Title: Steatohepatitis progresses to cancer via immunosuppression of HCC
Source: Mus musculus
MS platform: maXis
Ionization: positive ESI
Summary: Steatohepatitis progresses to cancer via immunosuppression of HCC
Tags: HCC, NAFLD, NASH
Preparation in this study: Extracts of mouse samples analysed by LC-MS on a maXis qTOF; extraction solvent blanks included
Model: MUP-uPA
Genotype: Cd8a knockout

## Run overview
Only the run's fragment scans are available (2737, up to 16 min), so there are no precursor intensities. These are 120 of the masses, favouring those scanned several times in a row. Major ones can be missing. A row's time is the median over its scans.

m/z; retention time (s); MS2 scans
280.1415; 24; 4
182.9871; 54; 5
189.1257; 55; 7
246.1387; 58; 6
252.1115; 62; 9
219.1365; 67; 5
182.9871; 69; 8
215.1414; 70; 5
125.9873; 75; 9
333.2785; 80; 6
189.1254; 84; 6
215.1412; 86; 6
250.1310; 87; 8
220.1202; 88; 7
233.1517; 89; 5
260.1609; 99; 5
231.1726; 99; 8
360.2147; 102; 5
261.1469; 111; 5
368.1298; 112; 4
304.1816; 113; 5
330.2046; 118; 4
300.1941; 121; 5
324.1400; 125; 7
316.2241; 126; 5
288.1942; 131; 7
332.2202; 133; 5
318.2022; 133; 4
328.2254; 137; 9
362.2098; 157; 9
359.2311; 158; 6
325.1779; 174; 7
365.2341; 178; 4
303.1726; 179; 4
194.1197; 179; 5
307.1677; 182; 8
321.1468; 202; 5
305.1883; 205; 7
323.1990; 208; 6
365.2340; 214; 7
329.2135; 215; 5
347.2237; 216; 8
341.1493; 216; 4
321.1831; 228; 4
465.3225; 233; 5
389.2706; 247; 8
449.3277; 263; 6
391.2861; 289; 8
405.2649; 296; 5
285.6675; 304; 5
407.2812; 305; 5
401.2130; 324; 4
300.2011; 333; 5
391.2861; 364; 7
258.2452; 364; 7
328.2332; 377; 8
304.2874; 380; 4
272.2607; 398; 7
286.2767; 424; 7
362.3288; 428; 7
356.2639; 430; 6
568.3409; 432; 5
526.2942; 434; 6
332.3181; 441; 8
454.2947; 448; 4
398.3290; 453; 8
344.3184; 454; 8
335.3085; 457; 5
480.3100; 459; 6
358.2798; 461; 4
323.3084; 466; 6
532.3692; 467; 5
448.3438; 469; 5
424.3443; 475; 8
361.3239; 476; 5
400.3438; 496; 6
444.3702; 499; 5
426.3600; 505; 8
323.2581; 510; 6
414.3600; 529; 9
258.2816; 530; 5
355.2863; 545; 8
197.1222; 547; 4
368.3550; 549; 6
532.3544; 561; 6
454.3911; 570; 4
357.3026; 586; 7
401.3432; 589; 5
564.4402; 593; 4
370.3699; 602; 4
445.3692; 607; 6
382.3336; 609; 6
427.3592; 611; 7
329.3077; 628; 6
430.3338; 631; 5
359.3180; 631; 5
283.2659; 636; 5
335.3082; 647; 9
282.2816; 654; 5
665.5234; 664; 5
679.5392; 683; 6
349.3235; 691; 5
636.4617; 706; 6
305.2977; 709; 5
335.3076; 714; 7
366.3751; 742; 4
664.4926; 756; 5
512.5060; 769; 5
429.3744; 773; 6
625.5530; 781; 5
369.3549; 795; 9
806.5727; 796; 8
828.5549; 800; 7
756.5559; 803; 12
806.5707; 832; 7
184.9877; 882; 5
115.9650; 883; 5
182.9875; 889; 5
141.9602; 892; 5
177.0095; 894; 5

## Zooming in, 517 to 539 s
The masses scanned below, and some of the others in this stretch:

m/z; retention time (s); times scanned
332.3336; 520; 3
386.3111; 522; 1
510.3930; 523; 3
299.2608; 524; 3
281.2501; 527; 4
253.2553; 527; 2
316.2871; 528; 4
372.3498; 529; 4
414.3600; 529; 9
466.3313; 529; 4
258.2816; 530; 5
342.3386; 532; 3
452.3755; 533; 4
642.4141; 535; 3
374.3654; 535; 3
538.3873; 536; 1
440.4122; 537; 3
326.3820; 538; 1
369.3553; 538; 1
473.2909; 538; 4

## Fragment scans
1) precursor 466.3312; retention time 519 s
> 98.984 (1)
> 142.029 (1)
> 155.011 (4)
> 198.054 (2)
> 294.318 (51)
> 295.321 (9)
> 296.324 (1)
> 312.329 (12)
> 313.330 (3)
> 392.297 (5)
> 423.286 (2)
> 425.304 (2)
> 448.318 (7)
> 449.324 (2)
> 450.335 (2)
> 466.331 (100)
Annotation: C23H49NO6P+; most likely C23H48NO6P as [M+H]+. No structure assigned. Confidence 0.97.
Chance of each structure for C23H48NO6P [M+H]+: CCCCCCCCC=CCCCCCCCCNCCOP(=O)(O)OCC(O)CO (in silico) (0.09); something else (0.91)
Peaks: m/z 155.011 C3H8O5P+; m/z 294.318 C20H40N+; m/z 312.329 C20H42NO+; m/z 392.297 C20H43NO4P+; m/z 448.318 C23H47NO5P+; m/z 466.331 C23H49NO6P+ precursor

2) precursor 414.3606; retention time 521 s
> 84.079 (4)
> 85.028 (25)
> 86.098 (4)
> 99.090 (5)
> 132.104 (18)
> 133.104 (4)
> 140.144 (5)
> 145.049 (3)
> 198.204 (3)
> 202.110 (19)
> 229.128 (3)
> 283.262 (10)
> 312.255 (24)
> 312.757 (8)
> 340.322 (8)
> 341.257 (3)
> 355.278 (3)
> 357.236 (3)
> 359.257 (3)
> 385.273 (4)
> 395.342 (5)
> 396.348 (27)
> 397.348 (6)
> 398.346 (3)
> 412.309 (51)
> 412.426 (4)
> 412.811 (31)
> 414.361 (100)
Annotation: Ion formula probably C24H48NO4+. Confidence 0.58.
Peaks: m/z 85.028 C4H5O2+; m/z 86.098 C5H12N+; m/z 132.104 C6H14NO2+; m/z 133.104 C10H13+; m/z 140.144 C9H18N+; m/z 145.049 C6H9O4+; m/z 202.110 C9H16NO4+; m/z 283.262 C18H35O2+; m/z 312.255 C18H34NO3+; m/z 340.322 C21H42NO2+; m/z 396.348 C24H46NO3+; m/z 414.361 C24H48NO4+ precursor

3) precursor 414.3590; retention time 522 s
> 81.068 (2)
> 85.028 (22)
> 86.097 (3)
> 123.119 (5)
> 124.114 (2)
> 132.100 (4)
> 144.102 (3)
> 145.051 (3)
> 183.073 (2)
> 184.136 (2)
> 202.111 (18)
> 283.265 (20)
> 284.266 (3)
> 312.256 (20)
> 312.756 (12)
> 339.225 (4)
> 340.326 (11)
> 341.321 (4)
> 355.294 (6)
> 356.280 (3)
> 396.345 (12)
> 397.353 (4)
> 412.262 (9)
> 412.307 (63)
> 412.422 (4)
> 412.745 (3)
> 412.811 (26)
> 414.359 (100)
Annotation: Ion formula probably C24H48NO4+.

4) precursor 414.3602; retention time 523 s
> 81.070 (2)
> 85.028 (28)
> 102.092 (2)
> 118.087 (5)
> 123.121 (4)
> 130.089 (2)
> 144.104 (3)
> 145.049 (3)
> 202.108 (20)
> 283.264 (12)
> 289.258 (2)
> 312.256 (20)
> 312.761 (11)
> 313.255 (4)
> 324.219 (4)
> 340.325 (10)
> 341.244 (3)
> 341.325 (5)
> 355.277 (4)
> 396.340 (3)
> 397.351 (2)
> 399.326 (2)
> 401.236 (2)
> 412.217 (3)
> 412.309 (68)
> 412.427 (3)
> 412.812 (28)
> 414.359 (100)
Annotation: Ion formula probably C24H48NO4+.

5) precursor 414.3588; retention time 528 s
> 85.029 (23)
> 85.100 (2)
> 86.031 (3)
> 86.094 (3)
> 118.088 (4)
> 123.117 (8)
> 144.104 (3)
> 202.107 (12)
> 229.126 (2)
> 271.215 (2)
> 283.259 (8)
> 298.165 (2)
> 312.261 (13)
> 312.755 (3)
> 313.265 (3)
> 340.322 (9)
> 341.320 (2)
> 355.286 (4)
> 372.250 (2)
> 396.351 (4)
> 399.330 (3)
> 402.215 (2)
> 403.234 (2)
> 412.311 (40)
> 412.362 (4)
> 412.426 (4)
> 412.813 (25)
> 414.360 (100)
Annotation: acylcarnitine; CAR 17:0; C24H47NO4; [M+H]+.
Peaks: m/z 85.029 C4H5O2+; m/z 85.100 C6H13+; m/z 118.088 C5H12NO2+; m/z 123.117 C9H15+; m/z 144.104 C7H14NO2+; m/z 202.107 C9H16NO4+; m/z 340.322 C21H42NO2+; m/z 355.286 C21H39O4+; m/z 396.351 C24H46NO3+; m/z 414.360 C24H48NO4+ precursor

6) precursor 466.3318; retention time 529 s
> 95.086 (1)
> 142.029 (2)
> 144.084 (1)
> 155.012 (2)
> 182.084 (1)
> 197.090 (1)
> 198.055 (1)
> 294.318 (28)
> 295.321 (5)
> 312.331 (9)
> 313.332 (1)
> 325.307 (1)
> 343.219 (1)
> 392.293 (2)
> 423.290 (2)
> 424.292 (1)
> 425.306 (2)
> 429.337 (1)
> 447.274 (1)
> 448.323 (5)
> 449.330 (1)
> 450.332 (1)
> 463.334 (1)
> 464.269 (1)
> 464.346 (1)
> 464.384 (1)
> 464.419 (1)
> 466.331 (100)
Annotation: C23H49NO6P+; most likely C23H48NO6P as [M+H]+. No structure assigned. Confidence 0.94. Likely class: Glycerophospholipids.
Chance of each structure for C23H48NO6P [M+H]+: CCCCCCCCC=CCCCCCCCCNCCOP(=O)(O)OCC(O)CO (in silico) (0.09); something else (0.91)
Peaks: m/z 155.012 C3H8O5P+; m/z 294.318 C20H40N+; m/z 312.331 C20H42NO+; m/z 392.293 C20H43NO4P+; m/z 423.290 C21H44O6P+; m/z 425.306 C21H46O6P+; m/z 448.323 C23H47NO5P+; m/z 466.331 C23H49NO6P+ precursor

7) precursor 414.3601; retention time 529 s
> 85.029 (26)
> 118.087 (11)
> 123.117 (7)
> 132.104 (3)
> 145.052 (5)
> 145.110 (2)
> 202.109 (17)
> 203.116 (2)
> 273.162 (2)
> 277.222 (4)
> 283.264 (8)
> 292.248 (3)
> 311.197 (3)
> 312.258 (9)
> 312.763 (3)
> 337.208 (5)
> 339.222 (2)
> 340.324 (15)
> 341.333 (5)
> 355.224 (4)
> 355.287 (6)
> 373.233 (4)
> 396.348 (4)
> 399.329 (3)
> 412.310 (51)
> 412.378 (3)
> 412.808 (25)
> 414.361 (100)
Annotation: Ion formula probably C24H48NO4+. Confidence 0.58.
Peaks: m/z 85.029 C4H5O2+; m/z 118.087 C5H12NO2+; m/z 123.117 C9H15+; m/z 132.104 C6H14NO2+; m/z 145.052 C6H9O4+; m/z 202.109 C9H16NO4+; m/z 283.264 C18H35O2+; m/z 292.248 C15H34NO4+; m/z 312.258 C18H34NO3+; m/z 340.324 C21H42NO2+; m/z 355.287 C21H39O4+; m/z 396.348 C24H46NO3+; m/z 414.361 C24H48NO4+ precursor

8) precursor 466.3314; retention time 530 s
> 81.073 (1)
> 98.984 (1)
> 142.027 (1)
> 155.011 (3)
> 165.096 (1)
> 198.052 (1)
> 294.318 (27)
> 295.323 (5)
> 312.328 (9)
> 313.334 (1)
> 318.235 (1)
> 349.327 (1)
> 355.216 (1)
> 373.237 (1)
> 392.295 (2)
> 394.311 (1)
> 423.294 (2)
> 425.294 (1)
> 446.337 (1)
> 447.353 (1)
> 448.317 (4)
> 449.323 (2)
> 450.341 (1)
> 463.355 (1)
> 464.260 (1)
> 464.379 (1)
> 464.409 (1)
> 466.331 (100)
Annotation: C23H49NO6P+; most likely C23H48NO6P as [M+H]+. No structure assigned. Confidence 0.93.
Chance of each structure for C23H48NO6P [M+H]+: CCCCCCCCC=CCCCCCCCCNCCOP(=O)(O)OCC(O)CO (in silico) (0.09); something else (0.91)
Peaks: m/z 98.984 H4O4P+; m/z 155.011 C3H8O5P+; m/z 198.052 C5H13NO5P+; m/z 294.318 C20H40N+; m/z 312.328 C20H42NO+; m/z 392.295 C20H43NO4P+; m/z 423.294 C21H44O6P+; m/z 448.317 C23H47NO5P+; m/z 466.331 C23H49NO6P+ precursor

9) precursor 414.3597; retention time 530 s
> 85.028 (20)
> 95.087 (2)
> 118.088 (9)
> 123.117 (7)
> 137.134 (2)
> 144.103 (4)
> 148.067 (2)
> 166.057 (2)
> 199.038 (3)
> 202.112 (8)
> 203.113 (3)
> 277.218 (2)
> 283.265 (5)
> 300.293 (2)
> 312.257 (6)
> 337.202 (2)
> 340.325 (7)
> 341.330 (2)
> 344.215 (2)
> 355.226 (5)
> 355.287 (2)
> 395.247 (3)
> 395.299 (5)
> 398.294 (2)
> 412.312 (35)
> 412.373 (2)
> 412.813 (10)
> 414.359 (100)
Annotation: CAR 17:0, C24H47NO4, [M+H]+; acylcarnitine by its class-specific fragments.
Peaks: m/z 85.028 C4H5O2+; m/z 95.087 C7H11+; m/z 118.088 C5H12NO2+; m/z 123.117 C9H15+; m/z 137.134 C10H17+; m/z 144.103 C7H14NO2+; m/z 283.265 C18H35O2+; m/z 300.293 C18H38NO2+; m/z 312.257 C18H34NO3+; m/z 340.325 C21H42NO2+; m/z 355.287 C21H39O4+; m/z 414.359 C24H48NO4+ precursor

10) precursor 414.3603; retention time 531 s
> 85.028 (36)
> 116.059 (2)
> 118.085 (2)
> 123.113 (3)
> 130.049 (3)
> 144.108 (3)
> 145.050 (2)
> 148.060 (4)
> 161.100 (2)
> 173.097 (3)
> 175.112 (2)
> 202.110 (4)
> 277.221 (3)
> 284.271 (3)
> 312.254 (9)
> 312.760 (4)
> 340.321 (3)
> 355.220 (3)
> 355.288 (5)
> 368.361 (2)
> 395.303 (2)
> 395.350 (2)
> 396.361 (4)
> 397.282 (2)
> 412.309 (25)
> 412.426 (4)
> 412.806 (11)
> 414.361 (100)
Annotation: Ion formula probably C24H48NO4+. Confidence 0.58.
Peaks: m/z 85.028 C4H5O2+; m/z 130.049 C5H8NO3+; m/z 145.050 C6H9O4+; m/z 173.097 C12H13O+; m/z 175.112 C12H15O+; m/z 202.110 C9H16NO4+; m/z 312.254 C18H34NO3+; m/z 340.321 C21H42NO2+; m/z 355.288 C21H39O4+; m/z 414.361 C24H48NO4+ precursor

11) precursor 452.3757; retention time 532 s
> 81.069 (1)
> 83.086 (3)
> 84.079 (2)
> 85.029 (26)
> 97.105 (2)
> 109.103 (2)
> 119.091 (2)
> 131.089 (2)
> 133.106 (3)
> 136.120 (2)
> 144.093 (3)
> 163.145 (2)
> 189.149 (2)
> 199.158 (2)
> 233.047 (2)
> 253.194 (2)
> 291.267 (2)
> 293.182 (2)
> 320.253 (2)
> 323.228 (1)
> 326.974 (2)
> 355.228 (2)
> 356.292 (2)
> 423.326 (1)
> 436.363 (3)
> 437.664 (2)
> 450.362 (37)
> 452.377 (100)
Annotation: Ion formula probably C27H50NO4+.

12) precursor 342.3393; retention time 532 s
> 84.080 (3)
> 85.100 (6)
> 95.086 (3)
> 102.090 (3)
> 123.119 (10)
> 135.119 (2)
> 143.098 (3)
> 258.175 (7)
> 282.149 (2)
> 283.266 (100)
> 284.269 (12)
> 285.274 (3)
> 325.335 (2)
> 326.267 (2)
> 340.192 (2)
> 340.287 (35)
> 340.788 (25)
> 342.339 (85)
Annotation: [M]+ of C21H44NO2; a weak lead is hexadecanoylcholine, CCCCCCCCCCCCCCCC(=O)OCC[N+](C)(C)C or something close to it. Confidence 0.68.
Peaks: m/z 85.100 C6H13+; m/z 123.119 C9H15+; m/z 283.266 C18H35O2+; m/z 342.339 C21H44NO2+ precursor

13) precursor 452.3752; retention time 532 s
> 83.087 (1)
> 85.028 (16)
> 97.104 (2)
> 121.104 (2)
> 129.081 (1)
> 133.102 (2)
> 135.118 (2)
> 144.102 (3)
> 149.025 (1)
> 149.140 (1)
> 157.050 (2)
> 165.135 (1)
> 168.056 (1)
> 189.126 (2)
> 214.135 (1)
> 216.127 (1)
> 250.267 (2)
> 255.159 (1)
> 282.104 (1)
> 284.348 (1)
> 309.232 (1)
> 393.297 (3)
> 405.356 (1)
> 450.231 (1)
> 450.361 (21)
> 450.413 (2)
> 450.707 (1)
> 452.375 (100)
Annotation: Ion formula probably C27H50NO4+.

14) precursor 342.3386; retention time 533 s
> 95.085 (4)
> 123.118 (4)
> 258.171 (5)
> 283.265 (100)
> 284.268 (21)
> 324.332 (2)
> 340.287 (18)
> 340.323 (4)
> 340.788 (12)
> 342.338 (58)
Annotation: [M]+ of C21H44NO2; probably hexadecanoylcholine, CCCCCCCCCCCCCCCC(=O)OCC[N+](C)(C)C or a near isomer. Confidence 0.70.
Peaks: m/z 95.085 C7H11+; m/z 123.118 C9H15+; m/z 283.265 C18H35O2+; m/z 342.338 C21H44NO2+ precursor

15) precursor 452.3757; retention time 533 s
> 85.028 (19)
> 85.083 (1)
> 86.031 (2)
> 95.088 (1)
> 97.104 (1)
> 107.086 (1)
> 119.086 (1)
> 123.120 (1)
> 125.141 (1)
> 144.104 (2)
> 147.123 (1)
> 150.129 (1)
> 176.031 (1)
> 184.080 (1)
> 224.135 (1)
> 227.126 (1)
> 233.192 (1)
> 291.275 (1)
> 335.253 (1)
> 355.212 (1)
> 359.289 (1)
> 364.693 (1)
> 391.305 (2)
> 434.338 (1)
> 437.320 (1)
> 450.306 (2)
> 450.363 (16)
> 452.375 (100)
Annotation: Ion formula probably C27H50NO4+. Confidence 0.84.
Peaks: m/z 85.028 C4H5O2+; m/z 107.086 C8H11+; m/z 119.086 C9H11+; m/z 144.104 C7H14NO2+; m/z 150.129 C10H16N+; m/z 233.192 C16H25O+; m/z 452.375 C27H50NO4+ precursor

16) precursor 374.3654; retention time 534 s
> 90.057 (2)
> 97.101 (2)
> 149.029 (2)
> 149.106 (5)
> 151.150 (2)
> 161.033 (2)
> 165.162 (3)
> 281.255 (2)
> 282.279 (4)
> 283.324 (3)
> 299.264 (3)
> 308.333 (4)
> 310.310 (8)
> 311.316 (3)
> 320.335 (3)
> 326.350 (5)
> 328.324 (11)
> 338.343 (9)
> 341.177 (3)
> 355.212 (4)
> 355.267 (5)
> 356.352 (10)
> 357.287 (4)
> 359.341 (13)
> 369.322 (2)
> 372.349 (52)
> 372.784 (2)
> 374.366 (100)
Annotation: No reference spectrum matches. Formula candidates: C22H48NO3+, score 0.88. The first would be C22H47NO3 as [M+H]+. Assuming C22H48NO3+: peaks explained: 356.352 C22H46NO2+, 338.343 C22H44NO+, 328.324 C20H42NO2+, 320.335 C22H42N+, 310.310 C20H40NO+, 308.333 C21H42N+, 151.150 C11H19+, 97.101 C7H13+, 90.057 C3H8NO2+. Mass differences fit 2 H2O to 338.343, C2H6O to 328.324.

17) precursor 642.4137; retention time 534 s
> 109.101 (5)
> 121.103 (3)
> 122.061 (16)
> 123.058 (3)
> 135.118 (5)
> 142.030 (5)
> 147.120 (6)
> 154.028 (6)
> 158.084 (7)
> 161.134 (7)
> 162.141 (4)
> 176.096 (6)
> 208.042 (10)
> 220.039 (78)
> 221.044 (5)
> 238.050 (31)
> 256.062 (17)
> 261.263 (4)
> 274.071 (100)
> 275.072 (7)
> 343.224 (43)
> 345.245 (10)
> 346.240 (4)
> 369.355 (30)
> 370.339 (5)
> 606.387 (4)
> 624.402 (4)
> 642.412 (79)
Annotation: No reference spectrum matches. Formula candidates: C34H61NO8P+, score 0.64. The first would be C34H60NO8P as [M+H]+. Assuming C34H61NO8P+: peaks explained: 624.402 C34H59NO7P+, 369.355 C27H45+, 345.245 C22H33O3+, 161.134 C12H17+, 158.084 C7H12NO3+, 154.028 C3H9NO4P+, 147.120 C11H15+, 135.118 C10H15+, 122.061 C7H8NO+, 109.101 C8H13+.

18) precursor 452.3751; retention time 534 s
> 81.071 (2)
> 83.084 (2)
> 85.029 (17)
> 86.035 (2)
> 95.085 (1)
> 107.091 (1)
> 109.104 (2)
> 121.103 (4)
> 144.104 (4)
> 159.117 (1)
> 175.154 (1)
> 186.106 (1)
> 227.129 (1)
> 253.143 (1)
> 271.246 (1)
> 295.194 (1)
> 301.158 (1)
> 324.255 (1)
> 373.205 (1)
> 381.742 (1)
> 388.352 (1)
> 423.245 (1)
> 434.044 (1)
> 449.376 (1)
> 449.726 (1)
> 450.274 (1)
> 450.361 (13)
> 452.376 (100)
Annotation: Composition C27H50NO4+; not identified further. Confidence 0.91.
Peaks: m/z 81.071 C6H9+; m/z 85.029 C4H5O2+; m/z 95.085 C7H11+; m/z 109.104 C8H13+; m/z 121.103 C9H13+; m/z 144.104 C7H14NO2+; m/z 159.117 C12H15+; m/z 227.129 C12H19O4+; m/z 253.143 C14H21O4+; m/z 295.194 C17H27O4+; m/z 324.255 C19H34NO3+; m/z 452.376 C27H50NO4+ precursor

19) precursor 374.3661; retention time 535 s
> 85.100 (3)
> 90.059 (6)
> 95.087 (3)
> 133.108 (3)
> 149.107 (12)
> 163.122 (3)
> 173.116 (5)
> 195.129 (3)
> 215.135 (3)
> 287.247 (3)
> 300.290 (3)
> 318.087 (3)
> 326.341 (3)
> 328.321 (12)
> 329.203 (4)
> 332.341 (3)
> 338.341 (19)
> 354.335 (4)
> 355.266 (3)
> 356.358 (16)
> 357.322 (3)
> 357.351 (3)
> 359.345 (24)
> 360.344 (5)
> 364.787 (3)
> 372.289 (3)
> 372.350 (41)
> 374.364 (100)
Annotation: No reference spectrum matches. Formula candidates: C22H48NO3+, score 0.75. The first would be C22H47NO3 as [M+H]+. Assuming C22H48NO3+: peaks explained: 356.358 C22H46NO2+, 338.341 C22H44NO+, 328.321 C20H42NO2+, 326.341 C21H44NO+, 300.290 C18H38NO2+, 95.087 C7H11+, 85.100 C6H13+. Mass differences fit H2O to 356.358.

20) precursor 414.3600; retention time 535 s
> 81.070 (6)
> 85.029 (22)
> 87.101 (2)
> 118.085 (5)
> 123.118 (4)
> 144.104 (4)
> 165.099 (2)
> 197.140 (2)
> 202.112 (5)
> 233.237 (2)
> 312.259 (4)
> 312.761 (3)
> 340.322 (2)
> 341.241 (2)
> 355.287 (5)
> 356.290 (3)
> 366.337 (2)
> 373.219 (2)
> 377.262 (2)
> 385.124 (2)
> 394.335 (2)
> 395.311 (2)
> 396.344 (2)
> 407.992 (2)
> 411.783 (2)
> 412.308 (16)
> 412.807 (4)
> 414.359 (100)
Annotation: acylcarnitine; CAR 17:0; C24H47NO4; [M+H]+. The spectrum gives chain length, not branching or attachment site.
Peaks: m/z 81.070 C6H9+; m/z 85.029 C4H5O2+; m/z 123.118 C9H15+; m/z 144.104 C7H14NO2+; m/z 312.259 C18H34NO3+; m/z 340.322 C21H42NO2+; m/z 355.287 C21H39O4+; m/z 366.337 C23H44NO2+; m/z 414.359 C24H48NO4+ precursor

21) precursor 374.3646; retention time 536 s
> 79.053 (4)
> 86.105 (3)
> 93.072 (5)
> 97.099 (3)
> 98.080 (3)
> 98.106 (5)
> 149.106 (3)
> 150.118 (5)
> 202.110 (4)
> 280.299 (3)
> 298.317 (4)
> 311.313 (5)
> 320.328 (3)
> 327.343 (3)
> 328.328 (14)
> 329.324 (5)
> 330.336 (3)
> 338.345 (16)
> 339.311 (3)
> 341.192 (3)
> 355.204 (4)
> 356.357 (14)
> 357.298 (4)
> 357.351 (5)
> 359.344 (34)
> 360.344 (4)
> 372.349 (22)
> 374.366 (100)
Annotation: Ion formula probably C22H48NO3+.

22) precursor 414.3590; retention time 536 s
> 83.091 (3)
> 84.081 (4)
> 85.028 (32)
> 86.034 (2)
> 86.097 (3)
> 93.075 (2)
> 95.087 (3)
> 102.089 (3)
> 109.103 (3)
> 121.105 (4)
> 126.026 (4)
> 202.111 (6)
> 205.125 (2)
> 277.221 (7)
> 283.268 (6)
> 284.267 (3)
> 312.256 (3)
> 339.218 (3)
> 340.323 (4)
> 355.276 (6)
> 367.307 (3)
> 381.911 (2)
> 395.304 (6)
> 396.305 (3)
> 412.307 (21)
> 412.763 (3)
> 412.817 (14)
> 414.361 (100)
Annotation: Ion formula probably C24H48NO4+.

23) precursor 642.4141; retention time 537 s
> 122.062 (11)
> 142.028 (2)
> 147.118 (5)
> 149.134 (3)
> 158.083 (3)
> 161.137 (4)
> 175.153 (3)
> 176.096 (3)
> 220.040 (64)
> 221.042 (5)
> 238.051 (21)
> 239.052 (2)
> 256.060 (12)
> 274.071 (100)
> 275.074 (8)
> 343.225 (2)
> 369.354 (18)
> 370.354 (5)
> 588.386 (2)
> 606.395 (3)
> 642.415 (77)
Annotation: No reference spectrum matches. Formula candidates: C36H56N3O7+, score 0.15.

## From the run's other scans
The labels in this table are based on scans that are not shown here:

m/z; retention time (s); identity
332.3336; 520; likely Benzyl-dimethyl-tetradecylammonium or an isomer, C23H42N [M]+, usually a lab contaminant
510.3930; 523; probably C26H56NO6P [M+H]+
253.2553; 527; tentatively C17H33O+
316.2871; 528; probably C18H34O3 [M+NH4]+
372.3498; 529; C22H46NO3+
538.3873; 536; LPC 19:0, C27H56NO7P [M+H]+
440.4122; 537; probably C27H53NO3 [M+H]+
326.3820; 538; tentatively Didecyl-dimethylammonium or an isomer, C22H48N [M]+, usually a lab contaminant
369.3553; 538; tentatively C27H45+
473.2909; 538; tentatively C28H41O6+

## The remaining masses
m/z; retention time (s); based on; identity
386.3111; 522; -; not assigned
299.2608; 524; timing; probably [M+H]+ of the molecule that gives 316.2871 (C18H34O3)
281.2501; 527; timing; probably [M+H-H2O]+ of the molecule that gives 316.2871 (C18H34O3)
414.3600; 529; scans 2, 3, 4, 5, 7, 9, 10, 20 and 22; CAR 17:0, C24H47NO4 [M+H]+
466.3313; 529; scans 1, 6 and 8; probably C23H48NO6P [M+H]+
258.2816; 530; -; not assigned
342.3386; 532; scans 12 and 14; likely hexadecanoylcholine or an isomer, C21H44NO2 [M]+
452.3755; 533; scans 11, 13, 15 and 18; tentatively C27H50NO4+
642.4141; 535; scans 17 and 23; not assigned
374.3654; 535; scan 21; tentatively C22H48NO3+

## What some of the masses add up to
- At 528 s, 3 masses probably come from one molecule, C18H34O3: 316.2871 [M+NH4]+, 299.2608 [M+H]+ and 281.2501 [M+H-H2O]+.